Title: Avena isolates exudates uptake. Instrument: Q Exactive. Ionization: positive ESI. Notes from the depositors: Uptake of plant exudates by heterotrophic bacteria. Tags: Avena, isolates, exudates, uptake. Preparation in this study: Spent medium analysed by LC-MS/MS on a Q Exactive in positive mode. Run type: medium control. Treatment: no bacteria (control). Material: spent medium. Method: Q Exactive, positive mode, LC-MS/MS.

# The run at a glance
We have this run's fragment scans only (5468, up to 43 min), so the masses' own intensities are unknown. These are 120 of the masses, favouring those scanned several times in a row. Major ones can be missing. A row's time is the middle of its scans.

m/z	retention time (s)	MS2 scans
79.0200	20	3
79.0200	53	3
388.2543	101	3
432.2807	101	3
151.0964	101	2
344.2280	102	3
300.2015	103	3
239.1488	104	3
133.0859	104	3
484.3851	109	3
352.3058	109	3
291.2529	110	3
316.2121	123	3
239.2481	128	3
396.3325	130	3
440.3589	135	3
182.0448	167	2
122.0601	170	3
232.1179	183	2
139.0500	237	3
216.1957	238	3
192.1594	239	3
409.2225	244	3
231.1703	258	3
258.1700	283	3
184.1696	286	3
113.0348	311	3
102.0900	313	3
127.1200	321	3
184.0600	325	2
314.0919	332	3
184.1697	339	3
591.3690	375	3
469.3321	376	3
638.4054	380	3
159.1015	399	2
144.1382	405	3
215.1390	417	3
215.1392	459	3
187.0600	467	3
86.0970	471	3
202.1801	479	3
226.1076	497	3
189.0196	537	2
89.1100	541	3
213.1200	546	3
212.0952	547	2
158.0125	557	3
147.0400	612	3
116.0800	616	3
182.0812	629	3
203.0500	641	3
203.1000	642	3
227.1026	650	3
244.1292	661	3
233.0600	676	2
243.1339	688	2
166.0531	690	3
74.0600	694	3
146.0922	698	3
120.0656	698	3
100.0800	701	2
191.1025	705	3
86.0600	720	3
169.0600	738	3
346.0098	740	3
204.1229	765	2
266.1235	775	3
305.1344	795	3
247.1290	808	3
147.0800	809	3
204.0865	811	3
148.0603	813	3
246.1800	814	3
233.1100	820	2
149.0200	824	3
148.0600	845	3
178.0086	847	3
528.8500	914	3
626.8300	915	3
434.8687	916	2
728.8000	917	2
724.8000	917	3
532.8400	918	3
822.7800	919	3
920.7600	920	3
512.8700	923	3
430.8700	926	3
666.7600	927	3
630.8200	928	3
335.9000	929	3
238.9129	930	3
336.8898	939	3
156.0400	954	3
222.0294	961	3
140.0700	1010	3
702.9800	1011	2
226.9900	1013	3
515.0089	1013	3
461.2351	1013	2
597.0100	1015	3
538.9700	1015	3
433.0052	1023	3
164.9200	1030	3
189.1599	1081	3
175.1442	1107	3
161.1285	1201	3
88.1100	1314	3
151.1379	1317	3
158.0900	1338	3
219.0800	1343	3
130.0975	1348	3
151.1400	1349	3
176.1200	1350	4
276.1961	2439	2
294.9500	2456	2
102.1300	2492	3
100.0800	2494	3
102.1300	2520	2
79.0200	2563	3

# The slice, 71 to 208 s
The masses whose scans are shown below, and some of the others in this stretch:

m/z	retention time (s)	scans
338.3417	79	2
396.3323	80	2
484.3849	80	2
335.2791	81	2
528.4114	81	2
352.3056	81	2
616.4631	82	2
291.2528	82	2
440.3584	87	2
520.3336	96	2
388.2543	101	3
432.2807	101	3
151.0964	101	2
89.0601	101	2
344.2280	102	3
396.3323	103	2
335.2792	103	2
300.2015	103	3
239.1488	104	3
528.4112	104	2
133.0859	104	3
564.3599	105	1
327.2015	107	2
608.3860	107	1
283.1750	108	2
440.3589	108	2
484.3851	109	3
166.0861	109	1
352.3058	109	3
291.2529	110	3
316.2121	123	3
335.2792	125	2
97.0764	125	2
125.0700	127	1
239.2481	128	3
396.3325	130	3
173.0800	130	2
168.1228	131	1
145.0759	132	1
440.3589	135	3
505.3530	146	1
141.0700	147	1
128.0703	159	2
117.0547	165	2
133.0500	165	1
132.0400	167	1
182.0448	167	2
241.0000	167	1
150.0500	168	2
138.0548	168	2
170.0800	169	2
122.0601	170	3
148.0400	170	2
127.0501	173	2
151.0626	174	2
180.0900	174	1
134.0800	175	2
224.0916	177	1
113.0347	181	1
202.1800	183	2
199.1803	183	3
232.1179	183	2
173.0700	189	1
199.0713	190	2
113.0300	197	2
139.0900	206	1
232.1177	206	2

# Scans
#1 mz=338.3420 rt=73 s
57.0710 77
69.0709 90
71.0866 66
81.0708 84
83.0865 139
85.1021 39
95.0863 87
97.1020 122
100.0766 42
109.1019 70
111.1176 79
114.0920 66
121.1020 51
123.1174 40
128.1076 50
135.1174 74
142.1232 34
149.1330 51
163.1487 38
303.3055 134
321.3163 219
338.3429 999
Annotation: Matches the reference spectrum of FA 22:1 amide: C22H43NO, ion [M+H]+. Belongs to fatty acid amide.
Peak formulas, by exact mass: m/z 338.3429 C22H44NO+ precursor | m/z 321.3163 C22H41O+ | m/z 303.3055 C22H39+ | m/z 163.1487 C12H19+ | m/z 149.1330 C11H17+ | m/z 142.1232 C8H16NO+ | m/z 135.1174 C10H15+ | m/z 128.1076 C7H14NO+ | m/z 123.1174 C9H15+ | m/z 121.1020 C9H13+ | m/z 114.0920 C6H12NO+ | m/z 111.1176 C8H15+ | m/z 109.1019 C8H13+ | m/z 100.0766 C5H10NO+ | m/z 97.1020 C7H13+ | m/z 95.0863 C7H11+ | m/z 85.1021 C6H13+ | m/z 83.0865 C6H11+ | m/z 81.0708 C6H9+ | m/z 71.0866 C5H11+ | m/z 69.0709 C5H9+ | m/z 57.0710 C4H9+

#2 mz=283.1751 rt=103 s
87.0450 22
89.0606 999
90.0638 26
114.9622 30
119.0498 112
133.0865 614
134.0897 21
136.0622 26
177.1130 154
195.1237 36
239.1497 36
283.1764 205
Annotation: [M+H]+, C12H26O7, OCCOCCOCCOCCOCCOCCO, Hexaethylene glycol [level 2]. Belongs to Organic oxygen compounds > Organooxygen compounds.
Peak formulas, by exact mass: m/z 283.1764 C12H27O7+ precursor | m/z 239.1497 C10H23O6+ | m/z 195.1237 C8H19O5+ (piece *OCCOCCOCCOCCO) | m/z 177.1130 C8H17O4+ (piece *CCOCCOCCOCCO) | m/z 133.0865 C6H13O3+ (piece *CCOCCOCCO) | m/z 89.0606 C4H9O2+ (piece *CCOCCO) | m/z 87.0450 C4H7O2+

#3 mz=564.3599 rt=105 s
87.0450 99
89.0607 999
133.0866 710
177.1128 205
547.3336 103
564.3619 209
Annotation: dodecaethylene glycol, C24H50O13, [M+NH4]+, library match (level 2). SMILES OCCOCCOCCOCCOCCOCCOCCOCCOCCOCCOCCOCCO. Class: Organic oxygen compounds / Organooxygen compounds.
Peak formulas, by exact mass: m/z 564.3619 C24H54NO13+ precursor | m/z 547.3336 C24H51O13+ | m/z 177.1128 C8H17O4+ (piece *CCOCCOCCOCCO) | m/z 133.0866 C6H13O3+ (piece *CCOCCOCCO) | m/z 89.0607 C4H9O2+ (piece *CCOCCO) | m/z 87.0450 C4H7O2+

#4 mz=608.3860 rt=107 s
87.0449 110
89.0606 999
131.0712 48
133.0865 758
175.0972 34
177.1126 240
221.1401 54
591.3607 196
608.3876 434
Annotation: [M+NH4]+, C26H54O14, OCCOCCOCCOCCOCCOCCOCCOCCOCCOCCOCCOCCOCCO, HO-PEG13-OH [level 2].
Peak formulas, by exact mass: m/z 608.3876 C26H58NO14+ precursor | m/z 221.1401 C10H21O5+ (piece *CCOCCOCCOCCOCCO) | m/z 177.1126 C8H17O4+ (piece *CCOCCOCCOCCO) | m/z 133.0865 C6H13O3+ (piece *CCOCCOCCO) | m/z 89.0606 C4H9O2+ (piece *CCOCCO) | m/z 87.0449 C4H7O2+

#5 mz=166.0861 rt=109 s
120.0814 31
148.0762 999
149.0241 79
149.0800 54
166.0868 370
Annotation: No confident match or formula.

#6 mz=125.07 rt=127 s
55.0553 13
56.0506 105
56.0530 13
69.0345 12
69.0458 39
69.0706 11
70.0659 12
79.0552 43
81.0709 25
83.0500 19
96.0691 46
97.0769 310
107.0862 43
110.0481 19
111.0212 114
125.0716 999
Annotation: Small ions: 97.0769 C5H9N2+, 83.0500 C5H7O+, 81.0709 C6H9+, 79.0552 C6H7+, 69.0458 C3H5N2+, 56.0506 C3H6N+.

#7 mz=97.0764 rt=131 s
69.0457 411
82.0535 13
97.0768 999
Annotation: Small ions: 69.0457 C3H5N2+.

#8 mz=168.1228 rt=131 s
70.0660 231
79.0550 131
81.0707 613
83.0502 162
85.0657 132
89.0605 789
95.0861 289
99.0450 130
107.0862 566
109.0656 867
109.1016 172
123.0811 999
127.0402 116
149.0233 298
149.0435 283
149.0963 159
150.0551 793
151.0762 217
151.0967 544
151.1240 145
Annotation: Not annotated.

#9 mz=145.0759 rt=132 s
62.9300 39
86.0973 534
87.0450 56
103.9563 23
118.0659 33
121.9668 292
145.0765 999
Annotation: Small ions: 118.0659 C8H8N+, 87.0450 C4H7O2+.

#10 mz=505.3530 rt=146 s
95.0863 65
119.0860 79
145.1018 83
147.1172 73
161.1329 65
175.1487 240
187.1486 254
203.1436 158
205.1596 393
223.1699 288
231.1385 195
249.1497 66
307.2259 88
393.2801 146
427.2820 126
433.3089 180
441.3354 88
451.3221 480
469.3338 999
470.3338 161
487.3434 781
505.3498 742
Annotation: Small ions: 161.1329 C12H17+, 147.1172 C11H15+, 145.1018 C11H13+, 119.0860 C9H11+, 95.0863 C7H11+.

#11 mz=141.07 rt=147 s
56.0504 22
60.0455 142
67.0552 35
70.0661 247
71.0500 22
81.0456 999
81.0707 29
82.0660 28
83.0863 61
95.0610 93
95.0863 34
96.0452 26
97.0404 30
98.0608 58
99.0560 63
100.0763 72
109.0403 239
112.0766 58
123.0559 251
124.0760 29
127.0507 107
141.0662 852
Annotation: No confident match or formula.

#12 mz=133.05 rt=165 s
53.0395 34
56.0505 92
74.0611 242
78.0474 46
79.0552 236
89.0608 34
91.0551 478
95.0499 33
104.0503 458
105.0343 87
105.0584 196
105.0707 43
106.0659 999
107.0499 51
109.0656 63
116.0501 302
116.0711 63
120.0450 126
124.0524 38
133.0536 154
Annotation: Small ions: 79.0552 C6H7+, 56.0505 C3H6N+.

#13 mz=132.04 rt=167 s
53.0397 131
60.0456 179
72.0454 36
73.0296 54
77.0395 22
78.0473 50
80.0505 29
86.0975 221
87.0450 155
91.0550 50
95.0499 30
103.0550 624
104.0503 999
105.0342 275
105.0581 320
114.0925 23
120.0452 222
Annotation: Small ions: 60.0456 C2H6NO+.

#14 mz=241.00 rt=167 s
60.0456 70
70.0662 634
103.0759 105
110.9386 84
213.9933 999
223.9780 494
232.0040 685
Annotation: No confident match or formula.

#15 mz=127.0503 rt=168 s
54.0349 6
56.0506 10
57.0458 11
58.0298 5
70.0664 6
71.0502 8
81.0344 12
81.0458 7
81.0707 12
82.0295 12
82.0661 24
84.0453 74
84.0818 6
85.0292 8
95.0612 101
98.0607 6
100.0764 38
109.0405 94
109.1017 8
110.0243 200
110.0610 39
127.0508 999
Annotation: [M+H]+ of C5H6N2O2. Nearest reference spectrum Thymine, Cc1cnc(O)nc1O; the fit is partial, so an isomer is as likely.
Peak formulas, by exact mass: m/z 127.0508 C5H7N2O2+ precursor | m/z 110.0243 C5H4NO2+ | m/z 109.0405 C5H5N2O+ | m/z 84.0453 C4H6NO+ | m/z 82.0295 C4H4NO+ | m/z 56.0506 C3H6N+ | m/z 54.0349 C3H4N+

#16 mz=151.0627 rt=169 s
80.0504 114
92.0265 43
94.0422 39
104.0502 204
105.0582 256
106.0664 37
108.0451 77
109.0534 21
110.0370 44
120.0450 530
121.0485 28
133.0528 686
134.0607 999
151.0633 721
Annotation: Small ions: 108.0451 C6H6NO+, 104.0502 C7H6N+, 80.0504 C5H6N+.

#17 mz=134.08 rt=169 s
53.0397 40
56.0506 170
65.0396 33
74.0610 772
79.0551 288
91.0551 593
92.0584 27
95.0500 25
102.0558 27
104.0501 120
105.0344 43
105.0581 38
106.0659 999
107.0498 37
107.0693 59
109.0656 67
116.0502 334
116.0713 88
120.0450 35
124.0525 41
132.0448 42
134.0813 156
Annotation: Small ions: 116.0713 C5H10NO2+.

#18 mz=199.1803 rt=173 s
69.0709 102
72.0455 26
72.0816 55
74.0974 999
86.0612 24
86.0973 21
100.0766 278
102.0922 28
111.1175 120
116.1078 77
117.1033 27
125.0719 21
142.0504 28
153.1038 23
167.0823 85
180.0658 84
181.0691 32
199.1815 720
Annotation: Small ions: 116.1078 C6H14NO+, 111.1175 C8H15+, 100.0766 C5H10NO+, 74.0974 C4H12N+, 72.0816 C4H10N+, 69.0709 C5H9+.

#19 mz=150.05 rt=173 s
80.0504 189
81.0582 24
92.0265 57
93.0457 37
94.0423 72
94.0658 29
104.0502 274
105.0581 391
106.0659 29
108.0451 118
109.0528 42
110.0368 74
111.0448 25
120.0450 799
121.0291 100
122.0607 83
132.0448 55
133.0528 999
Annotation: No annotation.

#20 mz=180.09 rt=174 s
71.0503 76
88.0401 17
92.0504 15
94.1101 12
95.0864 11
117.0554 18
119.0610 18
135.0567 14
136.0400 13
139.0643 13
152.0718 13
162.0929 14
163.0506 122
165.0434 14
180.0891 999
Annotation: Small ions: 152.0718 C8H10NO2+, 119.0610 C7H7N2+, 71.0503 C4H7O+.

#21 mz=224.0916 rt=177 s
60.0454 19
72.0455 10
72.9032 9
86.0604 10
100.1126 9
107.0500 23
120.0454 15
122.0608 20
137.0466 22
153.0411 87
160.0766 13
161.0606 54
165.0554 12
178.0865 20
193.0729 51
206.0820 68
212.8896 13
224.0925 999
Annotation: Small ions: 122.0608 C7H8NO+, 107.0500 C7H7O+, 100.1126 C6H14N+, 86.0604 C4H8NO+, 72.0455 C3H6NO+, 60.0454 C2H6NO+.

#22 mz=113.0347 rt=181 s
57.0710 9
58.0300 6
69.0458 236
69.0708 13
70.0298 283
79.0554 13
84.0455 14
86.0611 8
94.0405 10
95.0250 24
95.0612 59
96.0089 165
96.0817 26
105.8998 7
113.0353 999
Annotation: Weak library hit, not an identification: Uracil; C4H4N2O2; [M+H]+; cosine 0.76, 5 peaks. Small ions: 96.0089 C4H2NO2+, 70.0298 C3H4NO+, 69.0458 C3H5N2+.

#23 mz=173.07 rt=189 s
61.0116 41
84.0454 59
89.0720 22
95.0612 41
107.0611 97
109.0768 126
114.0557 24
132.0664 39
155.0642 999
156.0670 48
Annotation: Small ions: 109.0768 C6H9N2+, 107.0611 C6H7N2+, 84.0454 C4H6NO+.

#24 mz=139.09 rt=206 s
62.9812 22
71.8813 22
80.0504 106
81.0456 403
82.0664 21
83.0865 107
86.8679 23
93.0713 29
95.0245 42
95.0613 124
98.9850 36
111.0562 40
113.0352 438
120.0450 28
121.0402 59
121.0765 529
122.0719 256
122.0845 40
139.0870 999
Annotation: Not annotated.

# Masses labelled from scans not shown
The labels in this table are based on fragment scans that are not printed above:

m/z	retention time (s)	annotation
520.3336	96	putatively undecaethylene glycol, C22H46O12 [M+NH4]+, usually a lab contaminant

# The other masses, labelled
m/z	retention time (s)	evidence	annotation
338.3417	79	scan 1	putatively FA 22:1 amide, C22H43NO [M+H]+, usually a lab contaminant
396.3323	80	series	likely an ethoxylated polymer, in a series with steps of C2H4O
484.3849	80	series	likely an ethoxylated polymer, in a series with steps of C2H4O
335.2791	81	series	likely an ethoxylated polymer, in a series with steps of C2H4O
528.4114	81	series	likely an ethoxylated polymer, in a series with steps of C2H4O
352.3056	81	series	likely an ethoxylated polymer, in a series with steps of C2H4O
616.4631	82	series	likely an ethoxylated polymer, in a series with steps of C2H4O
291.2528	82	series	likely an ethoxylated polymer, in a series with steps of C2H4O
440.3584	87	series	likely an ethoxylated polymer, in a series with steps of C2H4O
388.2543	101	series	likely an ethoxylated polymer, in a series with steps of C2H4O
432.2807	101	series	likely an ethoxylated polymer, in a series with steps of C2H4O
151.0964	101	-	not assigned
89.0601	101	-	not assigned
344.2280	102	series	likely an ethoxylated polymer, in a series with steps of C2H4O
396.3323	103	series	likely an ethoxylated polymer, in a series with steps of C2H4O
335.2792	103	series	likely an ethoxylated polymer, in a series with steps of C2H4O
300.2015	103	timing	probably [M+NH4]+ of the molecule that gives 283.1750 (putatively Hexaethylene glycol), usually a lab contaminant
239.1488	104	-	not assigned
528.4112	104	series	likely an ethoxylated polymer, in a series with steps of C2H4O
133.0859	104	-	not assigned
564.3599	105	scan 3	putatively dodecaethylene glycol, C24H50O13 [M+NH4]+, usually a lab contaminant
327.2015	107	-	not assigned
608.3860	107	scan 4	putatively HO-PEG13-OH, C26H54O14 [M+NH4]+, usually a lab contaminant
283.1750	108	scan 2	putatively Hexaethylene glycol, C12H26O7 [M+H]+, usually a lab contaminant
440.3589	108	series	likely an ethoxylated polymer, in a series with steps of C2H4O
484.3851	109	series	likely an ethoxylated polymer, in a series with steps of C2H4O
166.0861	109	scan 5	not assigned
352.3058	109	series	likely an ethoxylated polymer, in a series with steps of C2H4O
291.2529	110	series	likely an ethoxylated polymer, in a series with steps of C2H4O
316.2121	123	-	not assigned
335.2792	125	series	likely an ethoxylated polymer, in a series with steps of C2H4O
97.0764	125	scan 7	not assigned
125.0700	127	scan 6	not assigned
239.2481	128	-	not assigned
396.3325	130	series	likely an ethoxylated polymer, in a series with steps of C2H4O
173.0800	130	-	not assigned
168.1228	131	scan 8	not assigned
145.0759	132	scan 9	not assigned
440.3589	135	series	likely an ethoxylated polymer, in a series with steps of C2H4O
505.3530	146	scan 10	not assigned
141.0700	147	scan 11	not assigned
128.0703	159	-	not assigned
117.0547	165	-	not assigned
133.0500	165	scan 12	not assigned
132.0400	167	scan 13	not assigned
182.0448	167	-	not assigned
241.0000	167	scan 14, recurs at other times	not assigned (perhaps background, or a peak's tail)
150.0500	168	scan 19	not assigned
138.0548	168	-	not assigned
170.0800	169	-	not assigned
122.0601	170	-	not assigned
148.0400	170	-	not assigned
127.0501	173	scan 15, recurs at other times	tentatively Thymine or an isomer, C5H6N2O2 [M+H]+ (perhaps background, or a peak's tail)
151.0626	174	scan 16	not assigned
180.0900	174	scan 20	not assigned
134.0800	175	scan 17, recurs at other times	not assigned (perhaps background, or a peak's tail)
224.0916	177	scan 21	not assigned
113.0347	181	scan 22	not assigned
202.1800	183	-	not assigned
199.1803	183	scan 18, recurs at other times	not assigned (perhaps background, or a peak's tail)
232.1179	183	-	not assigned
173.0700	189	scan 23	not assigned
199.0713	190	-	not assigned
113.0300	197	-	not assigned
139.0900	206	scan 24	not assigned
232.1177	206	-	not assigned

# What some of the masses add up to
- At 108 s, 2 masses probably come from one molecule, putatively Hexaethylene glycol (C12H26O7), usually a lab contaminant: 283.1750 [M+H]+ and 300.2015 [M+NH4]+.